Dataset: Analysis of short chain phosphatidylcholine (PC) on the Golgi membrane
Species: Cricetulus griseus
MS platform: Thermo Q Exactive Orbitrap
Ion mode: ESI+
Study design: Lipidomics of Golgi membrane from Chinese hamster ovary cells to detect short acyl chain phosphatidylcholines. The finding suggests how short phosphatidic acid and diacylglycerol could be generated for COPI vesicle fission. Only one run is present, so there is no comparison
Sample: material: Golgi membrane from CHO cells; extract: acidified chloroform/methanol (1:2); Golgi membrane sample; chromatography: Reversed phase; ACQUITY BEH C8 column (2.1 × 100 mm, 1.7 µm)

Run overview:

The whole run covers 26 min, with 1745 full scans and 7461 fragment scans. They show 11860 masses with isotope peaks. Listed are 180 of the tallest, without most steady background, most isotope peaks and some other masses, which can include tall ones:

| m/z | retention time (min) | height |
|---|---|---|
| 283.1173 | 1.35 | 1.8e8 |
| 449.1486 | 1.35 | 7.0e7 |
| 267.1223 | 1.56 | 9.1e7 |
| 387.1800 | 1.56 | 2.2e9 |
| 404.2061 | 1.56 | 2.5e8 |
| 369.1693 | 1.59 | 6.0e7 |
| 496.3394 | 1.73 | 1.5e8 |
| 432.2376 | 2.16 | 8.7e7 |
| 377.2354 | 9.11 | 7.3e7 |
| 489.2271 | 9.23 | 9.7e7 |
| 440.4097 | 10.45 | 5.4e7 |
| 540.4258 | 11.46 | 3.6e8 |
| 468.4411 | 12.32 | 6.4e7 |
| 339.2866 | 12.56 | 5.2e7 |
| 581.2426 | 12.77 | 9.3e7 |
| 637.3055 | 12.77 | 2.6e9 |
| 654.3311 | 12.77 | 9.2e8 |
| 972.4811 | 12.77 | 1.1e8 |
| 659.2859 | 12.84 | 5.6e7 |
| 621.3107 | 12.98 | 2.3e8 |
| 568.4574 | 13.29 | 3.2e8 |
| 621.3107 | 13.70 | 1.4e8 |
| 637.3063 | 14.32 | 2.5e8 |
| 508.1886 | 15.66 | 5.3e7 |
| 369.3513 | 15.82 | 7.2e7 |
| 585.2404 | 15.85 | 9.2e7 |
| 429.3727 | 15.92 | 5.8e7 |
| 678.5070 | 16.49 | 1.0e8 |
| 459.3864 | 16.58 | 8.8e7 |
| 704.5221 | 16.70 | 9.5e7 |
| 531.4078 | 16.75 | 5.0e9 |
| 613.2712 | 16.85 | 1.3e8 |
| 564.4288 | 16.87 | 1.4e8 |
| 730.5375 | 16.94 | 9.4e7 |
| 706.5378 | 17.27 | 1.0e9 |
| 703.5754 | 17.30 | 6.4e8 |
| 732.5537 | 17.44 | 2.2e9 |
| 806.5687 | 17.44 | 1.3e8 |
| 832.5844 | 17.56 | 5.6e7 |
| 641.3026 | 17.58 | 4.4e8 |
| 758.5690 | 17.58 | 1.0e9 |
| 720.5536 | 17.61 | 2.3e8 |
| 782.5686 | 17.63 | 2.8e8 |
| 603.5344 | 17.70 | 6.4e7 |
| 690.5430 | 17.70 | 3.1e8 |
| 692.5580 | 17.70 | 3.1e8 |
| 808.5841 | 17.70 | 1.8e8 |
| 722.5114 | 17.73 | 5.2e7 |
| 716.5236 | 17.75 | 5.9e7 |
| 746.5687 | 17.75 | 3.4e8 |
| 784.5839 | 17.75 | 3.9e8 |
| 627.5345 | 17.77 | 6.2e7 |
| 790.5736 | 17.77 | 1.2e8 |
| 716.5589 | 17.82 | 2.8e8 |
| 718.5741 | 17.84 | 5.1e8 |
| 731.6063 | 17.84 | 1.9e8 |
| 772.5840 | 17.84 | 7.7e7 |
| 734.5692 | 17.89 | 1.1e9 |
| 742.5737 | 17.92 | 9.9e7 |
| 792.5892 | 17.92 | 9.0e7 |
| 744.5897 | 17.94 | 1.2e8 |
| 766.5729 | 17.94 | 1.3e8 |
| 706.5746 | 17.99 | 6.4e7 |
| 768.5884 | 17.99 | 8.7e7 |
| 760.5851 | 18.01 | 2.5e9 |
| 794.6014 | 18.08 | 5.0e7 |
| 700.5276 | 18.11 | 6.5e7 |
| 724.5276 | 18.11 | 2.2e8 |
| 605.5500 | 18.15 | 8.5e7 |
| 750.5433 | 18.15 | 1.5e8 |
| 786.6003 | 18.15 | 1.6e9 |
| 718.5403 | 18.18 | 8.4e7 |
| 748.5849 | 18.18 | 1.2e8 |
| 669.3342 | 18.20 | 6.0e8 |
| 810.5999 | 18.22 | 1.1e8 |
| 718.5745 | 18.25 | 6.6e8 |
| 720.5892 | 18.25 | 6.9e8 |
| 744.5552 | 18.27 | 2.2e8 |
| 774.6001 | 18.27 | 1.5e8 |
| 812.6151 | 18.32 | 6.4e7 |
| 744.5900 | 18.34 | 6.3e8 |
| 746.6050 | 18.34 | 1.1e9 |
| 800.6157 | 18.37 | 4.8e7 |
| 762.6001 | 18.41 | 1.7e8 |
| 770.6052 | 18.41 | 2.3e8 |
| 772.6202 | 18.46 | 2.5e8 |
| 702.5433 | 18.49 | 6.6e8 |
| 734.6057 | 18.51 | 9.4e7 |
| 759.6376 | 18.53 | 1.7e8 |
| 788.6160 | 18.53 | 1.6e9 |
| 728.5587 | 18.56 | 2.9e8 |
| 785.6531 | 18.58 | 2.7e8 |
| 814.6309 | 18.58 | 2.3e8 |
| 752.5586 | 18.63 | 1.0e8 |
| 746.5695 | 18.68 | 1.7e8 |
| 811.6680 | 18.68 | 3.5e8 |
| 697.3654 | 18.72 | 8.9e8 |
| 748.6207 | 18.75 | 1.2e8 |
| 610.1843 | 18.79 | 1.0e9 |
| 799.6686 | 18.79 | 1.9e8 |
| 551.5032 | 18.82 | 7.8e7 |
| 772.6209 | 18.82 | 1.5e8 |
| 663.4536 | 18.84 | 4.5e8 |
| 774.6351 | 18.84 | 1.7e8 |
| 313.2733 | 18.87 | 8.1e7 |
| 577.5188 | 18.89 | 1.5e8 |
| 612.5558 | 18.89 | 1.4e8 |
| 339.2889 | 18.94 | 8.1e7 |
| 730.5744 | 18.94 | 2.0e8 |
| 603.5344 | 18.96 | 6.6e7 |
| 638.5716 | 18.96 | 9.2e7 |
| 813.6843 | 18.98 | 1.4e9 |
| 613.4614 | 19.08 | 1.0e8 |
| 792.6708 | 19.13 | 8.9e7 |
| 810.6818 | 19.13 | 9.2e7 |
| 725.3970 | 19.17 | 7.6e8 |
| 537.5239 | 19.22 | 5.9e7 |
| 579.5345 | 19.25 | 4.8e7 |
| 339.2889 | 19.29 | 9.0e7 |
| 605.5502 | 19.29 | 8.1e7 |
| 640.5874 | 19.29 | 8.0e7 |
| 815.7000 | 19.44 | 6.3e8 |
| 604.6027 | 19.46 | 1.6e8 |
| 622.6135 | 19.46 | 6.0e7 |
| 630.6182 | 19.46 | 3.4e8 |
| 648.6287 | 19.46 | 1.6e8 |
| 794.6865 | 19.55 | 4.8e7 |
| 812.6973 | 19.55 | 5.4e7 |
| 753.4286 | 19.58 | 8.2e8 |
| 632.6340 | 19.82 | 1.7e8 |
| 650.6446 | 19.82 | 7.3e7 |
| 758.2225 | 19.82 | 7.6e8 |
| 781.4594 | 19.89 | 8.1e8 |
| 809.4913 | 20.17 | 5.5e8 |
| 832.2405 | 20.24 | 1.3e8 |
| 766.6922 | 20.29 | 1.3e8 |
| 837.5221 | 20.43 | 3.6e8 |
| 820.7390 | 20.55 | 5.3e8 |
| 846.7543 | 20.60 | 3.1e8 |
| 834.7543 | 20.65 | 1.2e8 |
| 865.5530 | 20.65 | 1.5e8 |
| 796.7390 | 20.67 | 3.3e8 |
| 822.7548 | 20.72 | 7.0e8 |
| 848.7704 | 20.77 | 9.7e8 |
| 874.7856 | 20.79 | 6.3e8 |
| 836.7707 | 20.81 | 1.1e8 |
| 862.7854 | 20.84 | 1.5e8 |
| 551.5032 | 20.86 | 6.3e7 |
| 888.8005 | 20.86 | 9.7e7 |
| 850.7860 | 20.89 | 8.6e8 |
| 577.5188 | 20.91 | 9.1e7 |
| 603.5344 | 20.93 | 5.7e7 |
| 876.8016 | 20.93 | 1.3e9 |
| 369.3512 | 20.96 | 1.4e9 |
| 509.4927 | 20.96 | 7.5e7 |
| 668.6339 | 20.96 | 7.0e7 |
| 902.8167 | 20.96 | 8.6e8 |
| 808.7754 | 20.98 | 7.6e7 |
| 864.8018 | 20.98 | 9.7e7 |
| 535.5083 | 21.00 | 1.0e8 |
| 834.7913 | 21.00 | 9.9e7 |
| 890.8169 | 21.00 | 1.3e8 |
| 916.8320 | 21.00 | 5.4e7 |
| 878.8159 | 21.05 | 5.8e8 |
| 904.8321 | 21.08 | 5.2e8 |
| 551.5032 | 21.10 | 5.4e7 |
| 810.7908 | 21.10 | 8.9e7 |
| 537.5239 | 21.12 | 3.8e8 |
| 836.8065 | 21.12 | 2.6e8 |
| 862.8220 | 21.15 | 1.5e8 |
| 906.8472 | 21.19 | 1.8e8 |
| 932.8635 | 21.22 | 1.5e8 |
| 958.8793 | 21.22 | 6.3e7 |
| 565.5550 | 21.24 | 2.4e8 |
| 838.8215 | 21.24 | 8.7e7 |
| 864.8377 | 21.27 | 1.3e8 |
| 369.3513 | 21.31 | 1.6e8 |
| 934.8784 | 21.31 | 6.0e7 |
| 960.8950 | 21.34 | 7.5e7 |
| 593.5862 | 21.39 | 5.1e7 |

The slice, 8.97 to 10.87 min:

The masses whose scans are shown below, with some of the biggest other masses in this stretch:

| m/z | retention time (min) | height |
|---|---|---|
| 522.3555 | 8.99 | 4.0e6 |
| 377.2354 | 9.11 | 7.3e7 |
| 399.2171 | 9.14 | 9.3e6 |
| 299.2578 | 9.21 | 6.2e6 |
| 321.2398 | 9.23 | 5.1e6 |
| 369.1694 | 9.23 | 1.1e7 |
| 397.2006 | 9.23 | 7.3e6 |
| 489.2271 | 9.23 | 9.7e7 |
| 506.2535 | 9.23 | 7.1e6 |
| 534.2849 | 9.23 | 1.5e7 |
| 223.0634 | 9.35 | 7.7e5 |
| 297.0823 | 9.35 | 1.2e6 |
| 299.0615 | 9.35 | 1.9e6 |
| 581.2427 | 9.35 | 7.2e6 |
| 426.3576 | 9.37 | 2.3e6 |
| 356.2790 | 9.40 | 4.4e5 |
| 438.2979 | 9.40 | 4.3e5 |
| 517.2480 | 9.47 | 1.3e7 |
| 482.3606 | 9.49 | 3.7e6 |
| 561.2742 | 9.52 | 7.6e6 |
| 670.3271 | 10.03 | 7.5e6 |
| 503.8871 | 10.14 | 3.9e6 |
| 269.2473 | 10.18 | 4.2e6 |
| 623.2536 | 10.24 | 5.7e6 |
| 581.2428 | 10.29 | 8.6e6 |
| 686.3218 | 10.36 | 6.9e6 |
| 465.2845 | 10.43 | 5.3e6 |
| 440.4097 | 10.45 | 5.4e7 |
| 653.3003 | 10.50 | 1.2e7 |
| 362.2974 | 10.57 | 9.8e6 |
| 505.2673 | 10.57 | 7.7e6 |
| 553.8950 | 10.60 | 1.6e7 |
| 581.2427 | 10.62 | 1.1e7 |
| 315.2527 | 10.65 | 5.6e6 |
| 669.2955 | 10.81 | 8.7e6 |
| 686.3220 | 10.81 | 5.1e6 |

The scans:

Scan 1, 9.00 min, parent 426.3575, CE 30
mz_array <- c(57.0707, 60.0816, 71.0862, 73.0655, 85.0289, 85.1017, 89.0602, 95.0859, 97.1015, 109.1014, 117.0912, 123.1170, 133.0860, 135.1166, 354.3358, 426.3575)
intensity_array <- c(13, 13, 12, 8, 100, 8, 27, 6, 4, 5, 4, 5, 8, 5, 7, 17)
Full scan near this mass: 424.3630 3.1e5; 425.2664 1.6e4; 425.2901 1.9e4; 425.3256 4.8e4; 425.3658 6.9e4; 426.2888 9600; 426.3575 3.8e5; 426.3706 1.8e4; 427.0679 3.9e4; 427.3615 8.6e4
Lipid: CAR 18:1 (C25H47NO4, [M+H]+).
Peak assignments:
426.3575: precursor
135.1166: C10H15+
117.0912: C6H13O2+
109.1014: C8H13+
97.1015: C7H13+
95.0859: C7H11+
85.1017: C6H13+
85.0289: C4H5O2+
73.0655: C4H9O+
71.0862: C5H11+
60.0816: C3H10N+
57.0707: C4H9+

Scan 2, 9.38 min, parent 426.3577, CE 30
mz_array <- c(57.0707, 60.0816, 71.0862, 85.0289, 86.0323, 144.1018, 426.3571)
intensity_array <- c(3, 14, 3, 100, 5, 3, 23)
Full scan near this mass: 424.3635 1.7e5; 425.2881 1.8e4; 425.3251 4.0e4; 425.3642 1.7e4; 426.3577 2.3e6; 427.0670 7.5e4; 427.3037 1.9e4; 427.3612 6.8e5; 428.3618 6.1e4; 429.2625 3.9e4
Ion formula C25H48NO4+; adduct and structure open. Likely class: Fatty Acyls.
Peak assignments:
426.3571: precursor
85.0289: C4H5O2+
60.0816: C3H10N+

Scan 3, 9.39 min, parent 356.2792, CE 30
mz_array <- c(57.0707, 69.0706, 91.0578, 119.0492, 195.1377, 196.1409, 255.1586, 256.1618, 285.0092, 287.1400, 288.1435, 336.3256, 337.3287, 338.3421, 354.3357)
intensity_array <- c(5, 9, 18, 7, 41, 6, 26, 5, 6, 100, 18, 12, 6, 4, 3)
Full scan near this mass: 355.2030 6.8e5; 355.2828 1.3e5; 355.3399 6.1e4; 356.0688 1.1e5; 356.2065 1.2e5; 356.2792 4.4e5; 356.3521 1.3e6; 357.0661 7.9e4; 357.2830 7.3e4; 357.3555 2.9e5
Ion C20H38NO4+, likely [M+NH4]+ of C20H34O4; structure open. The spectrum may be mixed.

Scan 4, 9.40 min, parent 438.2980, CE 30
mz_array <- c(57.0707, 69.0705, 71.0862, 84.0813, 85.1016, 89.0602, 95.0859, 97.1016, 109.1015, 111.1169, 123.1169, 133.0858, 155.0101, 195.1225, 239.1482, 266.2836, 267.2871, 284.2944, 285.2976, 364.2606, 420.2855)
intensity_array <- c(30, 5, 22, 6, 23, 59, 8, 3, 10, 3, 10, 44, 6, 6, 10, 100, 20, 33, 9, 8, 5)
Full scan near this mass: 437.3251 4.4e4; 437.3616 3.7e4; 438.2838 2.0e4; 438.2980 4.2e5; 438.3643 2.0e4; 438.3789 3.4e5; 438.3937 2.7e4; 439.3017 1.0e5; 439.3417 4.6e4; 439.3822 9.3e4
Ion formula C21H45NO6P+; adduct and structure open. Likely class: Glycerophospholipids. The spectrum may be mixed.
Peak assignments:
364.2606: C18H39NO4P+ loss of C3H6O2
284.2944: C18H38NO+ loss of C3H7O5P
155.0101: C3H8O5P+
109.1015: C8H13+
95.0859: C7H11+
85.1016: C6H13+
84.0813: C5H10N+
71.0862: C5H11+
69.0705: C5H9+
57.0707: C4H9+

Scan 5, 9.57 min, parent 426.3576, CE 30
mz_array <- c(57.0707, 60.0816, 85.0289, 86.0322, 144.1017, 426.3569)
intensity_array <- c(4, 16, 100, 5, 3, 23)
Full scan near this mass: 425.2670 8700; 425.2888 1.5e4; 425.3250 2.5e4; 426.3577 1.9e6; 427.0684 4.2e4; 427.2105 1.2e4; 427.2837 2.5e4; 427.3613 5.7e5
Ion formula C25H48NO4+; adduct and structure open.
Peak assignments:
426.3569: precursor
85.0289: C4H5O2+
60.0816: C3H10N+

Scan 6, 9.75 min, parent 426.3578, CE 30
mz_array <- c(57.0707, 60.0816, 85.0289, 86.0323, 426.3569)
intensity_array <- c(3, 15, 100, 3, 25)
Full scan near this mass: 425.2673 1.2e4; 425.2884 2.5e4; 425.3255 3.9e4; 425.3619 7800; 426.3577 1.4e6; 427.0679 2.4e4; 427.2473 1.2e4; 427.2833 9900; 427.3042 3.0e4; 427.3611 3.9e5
Ion formula C25H48NO4+; adduct and structure open.
Peak assignments:
426.3569: precursor
85.0289: C4H5O2+
60.0816: C3H10N+

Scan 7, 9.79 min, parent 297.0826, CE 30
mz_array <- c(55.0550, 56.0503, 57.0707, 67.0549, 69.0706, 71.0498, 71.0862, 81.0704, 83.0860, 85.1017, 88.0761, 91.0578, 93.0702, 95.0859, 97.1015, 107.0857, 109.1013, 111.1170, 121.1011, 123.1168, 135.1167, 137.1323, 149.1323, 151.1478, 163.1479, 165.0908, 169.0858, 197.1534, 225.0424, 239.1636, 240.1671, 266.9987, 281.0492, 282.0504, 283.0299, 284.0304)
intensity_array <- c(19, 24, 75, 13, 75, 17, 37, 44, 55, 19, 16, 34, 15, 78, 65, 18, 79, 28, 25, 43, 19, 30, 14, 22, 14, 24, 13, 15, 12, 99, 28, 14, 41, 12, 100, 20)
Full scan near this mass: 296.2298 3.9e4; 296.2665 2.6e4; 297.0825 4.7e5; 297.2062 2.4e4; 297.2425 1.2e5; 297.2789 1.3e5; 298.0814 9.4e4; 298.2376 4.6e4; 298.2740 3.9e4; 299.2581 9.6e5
Small ions: 95.0859 C7H11+, 93.0702 C7H9+, 88.0761 C4H10NO+, 85.1017 C6H13+, 83.0860 C6H11+, 81.0704 C6H9+, 71.0862 C5H11+, 71.0498 C4H7O+, 69.0706 C5H9+, 67.0549 C5H7+.

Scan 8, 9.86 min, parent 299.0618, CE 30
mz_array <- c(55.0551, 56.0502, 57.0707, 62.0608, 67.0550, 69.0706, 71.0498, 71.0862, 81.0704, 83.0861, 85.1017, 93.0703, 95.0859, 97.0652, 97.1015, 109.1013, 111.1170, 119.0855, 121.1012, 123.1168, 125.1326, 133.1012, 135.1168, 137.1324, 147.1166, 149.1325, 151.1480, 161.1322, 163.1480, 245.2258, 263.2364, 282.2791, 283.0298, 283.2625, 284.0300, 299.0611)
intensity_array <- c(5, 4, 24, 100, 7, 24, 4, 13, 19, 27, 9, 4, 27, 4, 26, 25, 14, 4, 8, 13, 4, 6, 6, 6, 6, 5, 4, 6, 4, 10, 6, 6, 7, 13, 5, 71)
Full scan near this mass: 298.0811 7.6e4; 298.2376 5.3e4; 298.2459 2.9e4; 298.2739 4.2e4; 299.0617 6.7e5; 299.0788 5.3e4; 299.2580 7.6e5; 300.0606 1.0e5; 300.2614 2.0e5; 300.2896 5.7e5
Small ions: 97.1015 C7H13+, 95.0859 C7H11+, 85.1017 C6H13+, 83.0861 C6H11+, 81.0704 C6H9+, 71.0862 C5H11+, 69.0706 C5H9+, 67.0550 C5H7+. The spectrum may be mixed.

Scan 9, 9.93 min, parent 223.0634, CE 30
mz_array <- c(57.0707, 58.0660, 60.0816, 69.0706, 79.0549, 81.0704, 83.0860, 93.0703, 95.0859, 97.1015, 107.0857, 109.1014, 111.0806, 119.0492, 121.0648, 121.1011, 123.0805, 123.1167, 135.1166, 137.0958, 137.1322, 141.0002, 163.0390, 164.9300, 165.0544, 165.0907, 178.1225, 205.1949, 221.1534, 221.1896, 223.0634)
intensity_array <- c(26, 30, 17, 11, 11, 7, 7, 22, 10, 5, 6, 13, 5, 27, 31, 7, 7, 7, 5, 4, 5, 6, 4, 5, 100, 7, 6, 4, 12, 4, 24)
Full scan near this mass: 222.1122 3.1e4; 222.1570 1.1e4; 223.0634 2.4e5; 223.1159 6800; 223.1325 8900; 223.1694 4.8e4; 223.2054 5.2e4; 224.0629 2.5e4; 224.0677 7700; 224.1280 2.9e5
Small ions: 121.0648 C8H9O+, 107.0857 C8H11+, 95.0859 C7H11+, 93.0703 C7H9+, 83.0860 C6H11+, 81.0704 C6H9+, 79.0549 C6H7+, 69.0706 C5H9+.

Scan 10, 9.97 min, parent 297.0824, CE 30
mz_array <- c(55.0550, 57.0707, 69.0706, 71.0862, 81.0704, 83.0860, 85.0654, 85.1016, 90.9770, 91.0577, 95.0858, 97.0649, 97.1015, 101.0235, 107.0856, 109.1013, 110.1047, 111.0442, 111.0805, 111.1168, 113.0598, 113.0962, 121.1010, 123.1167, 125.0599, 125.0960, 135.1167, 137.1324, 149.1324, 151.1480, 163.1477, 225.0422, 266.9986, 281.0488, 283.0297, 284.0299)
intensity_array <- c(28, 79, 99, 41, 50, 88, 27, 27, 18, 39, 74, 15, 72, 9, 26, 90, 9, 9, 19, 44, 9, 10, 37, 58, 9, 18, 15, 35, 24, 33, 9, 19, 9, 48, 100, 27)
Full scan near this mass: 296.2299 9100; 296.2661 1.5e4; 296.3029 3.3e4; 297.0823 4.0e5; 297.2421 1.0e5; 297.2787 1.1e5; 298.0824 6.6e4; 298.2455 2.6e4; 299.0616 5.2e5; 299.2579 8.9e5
Small ions: 101.0235 C4H5O3+, 97.0649 C6H9O+, 95.0858 C7H11+, 85.1016 C6H13+, 85.0654 C5H9O+, 83.0860 C6H11+, 81.0704 C6H9+, 71.0862 C5H11+, 69.0706 C5H9+.

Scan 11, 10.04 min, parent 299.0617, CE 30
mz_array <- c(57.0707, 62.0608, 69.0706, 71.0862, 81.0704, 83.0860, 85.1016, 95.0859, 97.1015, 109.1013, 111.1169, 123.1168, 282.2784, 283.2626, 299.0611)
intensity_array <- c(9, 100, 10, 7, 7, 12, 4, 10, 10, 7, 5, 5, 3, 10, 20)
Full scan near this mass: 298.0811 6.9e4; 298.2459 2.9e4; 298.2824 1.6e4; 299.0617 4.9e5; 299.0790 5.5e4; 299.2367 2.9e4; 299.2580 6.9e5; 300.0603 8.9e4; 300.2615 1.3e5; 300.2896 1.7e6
Small ions: 97.1015 C7H13+, 95.0859 C7H11+, 83.0860 C6H11+, 81.0704 C6H9+, 71.0862 C5H11+, 69.0706 C5H9+. The spectrum may be mixed.

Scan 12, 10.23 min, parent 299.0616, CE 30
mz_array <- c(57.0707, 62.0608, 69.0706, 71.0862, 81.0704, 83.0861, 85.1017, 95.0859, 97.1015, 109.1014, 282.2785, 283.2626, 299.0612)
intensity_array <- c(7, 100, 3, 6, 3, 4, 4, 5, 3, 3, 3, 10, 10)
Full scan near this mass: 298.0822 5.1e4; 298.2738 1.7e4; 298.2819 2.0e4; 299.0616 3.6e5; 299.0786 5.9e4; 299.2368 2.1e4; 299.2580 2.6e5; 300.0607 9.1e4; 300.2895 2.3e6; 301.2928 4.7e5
Small ions: 95.0859 C7H11+, 71.0862 C5H11+. The spectrum may be mixed.

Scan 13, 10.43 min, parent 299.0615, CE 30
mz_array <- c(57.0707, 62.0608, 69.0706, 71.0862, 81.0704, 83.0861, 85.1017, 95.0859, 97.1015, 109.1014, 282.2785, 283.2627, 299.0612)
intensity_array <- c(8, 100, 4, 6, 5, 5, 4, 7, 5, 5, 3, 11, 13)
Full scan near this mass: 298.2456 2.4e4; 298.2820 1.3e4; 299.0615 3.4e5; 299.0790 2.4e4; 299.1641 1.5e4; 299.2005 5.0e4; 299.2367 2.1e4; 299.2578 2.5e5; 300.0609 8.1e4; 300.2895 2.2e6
Small ions: 95.0859 C7H11+, 71.0862 C5H11+. The spectrum may be mixed.

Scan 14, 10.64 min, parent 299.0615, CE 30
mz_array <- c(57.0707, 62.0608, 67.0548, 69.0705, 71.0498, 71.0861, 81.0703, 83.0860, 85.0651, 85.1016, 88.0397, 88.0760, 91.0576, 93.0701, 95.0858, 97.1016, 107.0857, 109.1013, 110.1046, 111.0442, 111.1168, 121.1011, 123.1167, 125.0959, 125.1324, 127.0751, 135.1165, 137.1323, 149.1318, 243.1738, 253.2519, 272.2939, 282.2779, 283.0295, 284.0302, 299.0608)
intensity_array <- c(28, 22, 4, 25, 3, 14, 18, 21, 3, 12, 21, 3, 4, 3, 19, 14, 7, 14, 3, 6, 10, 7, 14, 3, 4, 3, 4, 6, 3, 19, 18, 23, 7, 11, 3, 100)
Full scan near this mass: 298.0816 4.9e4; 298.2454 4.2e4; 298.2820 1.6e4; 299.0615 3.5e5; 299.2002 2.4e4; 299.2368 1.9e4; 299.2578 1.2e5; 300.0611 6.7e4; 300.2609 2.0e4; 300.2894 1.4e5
Small ions: 97.1016 C7H13+, 95.0858 C7H11+, 93.0701 C7H9+, 88.0760 C4H10NO+, 88.0397 C3H6NO2+, 85.1016 C6H13+, 85.0651 C5H9O+, 83.0860 C6H11+, 81.0703 C6H9+, 71.0861 C5H11+, 71.0498 C4H7O+, 69.0705 C5H9+, 67.0548 C5H7+, 62.0608 C2H8NO+.

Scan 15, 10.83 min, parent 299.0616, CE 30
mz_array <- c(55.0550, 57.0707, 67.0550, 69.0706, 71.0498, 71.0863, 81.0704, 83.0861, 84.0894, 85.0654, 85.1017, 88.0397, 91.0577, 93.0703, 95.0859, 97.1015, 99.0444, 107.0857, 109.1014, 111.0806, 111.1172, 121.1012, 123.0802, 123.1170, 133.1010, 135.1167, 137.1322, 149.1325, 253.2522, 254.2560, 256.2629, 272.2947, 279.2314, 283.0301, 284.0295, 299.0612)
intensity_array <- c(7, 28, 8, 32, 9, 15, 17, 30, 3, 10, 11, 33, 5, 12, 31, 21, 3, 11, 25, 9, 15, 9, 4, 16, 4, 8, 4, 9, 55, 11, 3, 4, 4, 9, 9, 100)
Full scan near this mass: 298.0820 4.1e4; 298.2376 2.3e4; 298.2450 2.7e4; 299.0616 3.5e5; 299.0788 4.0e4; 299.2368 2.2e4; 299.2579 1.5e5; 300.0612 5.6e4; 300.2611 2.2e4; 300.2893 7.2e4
Small ions: 99.0444 C5H7O2+, 97.1015 C7H13+, 95.0859 C7H11+, 93.0703 C7H9+, 88.0397 C3H6NO2+, 85.1017 C6H13+, 85.0654 C5H9O+, 83.0861 C6H11+, 81.0704 C6H9+, 71.0863 C5H11+, 71.0498 C4H7O+, 69.0706 C5H9+.

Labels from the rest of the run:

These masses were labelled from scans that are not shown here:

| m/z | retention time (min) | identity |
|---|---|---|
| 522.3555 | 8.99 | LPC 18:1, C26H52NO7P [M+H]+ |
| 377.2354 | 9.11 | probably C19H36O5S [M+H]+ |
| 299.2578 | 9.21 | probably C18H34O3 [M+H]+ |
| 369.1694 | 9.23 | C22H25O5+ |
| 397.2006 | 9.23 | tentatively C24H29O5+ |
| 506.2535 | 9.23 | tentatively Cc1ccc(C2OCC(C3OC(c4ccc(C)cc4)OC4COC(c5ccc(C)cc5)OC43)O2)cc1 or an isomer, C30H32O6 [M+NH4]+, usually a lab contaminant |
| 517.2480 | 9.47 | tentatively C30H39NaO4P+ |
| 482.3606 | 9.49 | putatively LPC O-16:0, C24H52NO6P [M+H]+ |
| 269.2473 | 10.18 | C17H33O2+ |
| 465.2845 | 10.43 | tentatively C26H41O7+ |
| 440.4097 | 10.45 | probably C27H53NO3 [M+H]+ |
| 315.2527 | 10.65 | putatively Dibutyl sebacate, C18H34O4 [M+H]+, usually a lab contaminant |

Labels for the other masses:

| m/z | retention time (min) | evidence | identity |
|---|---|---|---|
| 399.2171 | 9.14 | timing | probably [M+Na]+ of the molecule that gives 377.2354 (C19H36O5S) |
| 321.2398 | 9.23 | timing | probably [M+Na]+ of the molecule that gives 299.2578 (C18H34O3) |
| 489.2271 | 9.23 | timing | probably [M+H]+ of the molecule that gives 506.2535 (C30H32O6), usually a lab contaminant |
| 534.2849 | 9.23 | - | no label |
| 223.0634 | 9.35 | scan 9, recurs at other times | no label (perhaps background, or a peak's tail) |
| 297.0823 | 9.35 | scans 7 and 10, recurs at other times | no label (perhaps background, or a peak's tail) |
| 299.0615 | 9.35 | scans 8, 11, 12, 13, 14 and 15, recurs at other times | no label (perhaps background, or a peak's tail) |
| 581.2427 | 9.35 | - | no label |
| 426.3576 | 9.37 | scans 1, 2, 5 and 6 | CAR 18:1, C25H47NO4 [M+H]+ |
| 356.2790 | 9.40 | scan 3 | probably C20H34O4 [M+NH4]+ (the spectrum may be mixed) |
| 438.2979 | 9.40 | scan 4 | C21H45NO6P+ (the spectrum may be mixed) |
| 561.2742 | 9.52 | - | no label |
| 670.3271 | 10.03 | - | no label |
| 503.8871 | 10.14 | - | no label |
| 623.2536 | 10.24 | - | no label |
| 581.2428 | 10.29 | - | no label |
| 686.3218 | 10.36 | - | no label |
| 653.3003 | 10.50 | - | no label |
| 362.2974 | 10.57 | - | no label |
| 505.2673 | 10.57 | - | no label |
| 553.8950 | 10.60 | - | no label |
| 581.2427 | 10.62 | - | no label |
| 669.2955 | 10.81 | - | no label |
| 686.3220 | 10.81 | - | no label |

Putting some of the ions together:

- At 9.11 min, 2 masses probably come from one molecule, C19H36O5S: 377.2354 [M+H]+ and 399.2171 [M+Na]+.
- At 9.21 min, 2 masses probably come from one molecule, C18H34O3: 299.2578 [M+H]+ and 321.2398 [M+Na]+.
- At 9.23 min, 2 masses probably come from one molecule, tentatively Cc1ccc(C2OCC(C3OC(c4ccc(C)cc4)OC4COC(c5ccc(C)cc5)OC43)O2)cc1 or an isomer (C30H32O6), usually a lab contaminant: 506.2535 [M+NH4]+ and 489.2271 [M+H]+.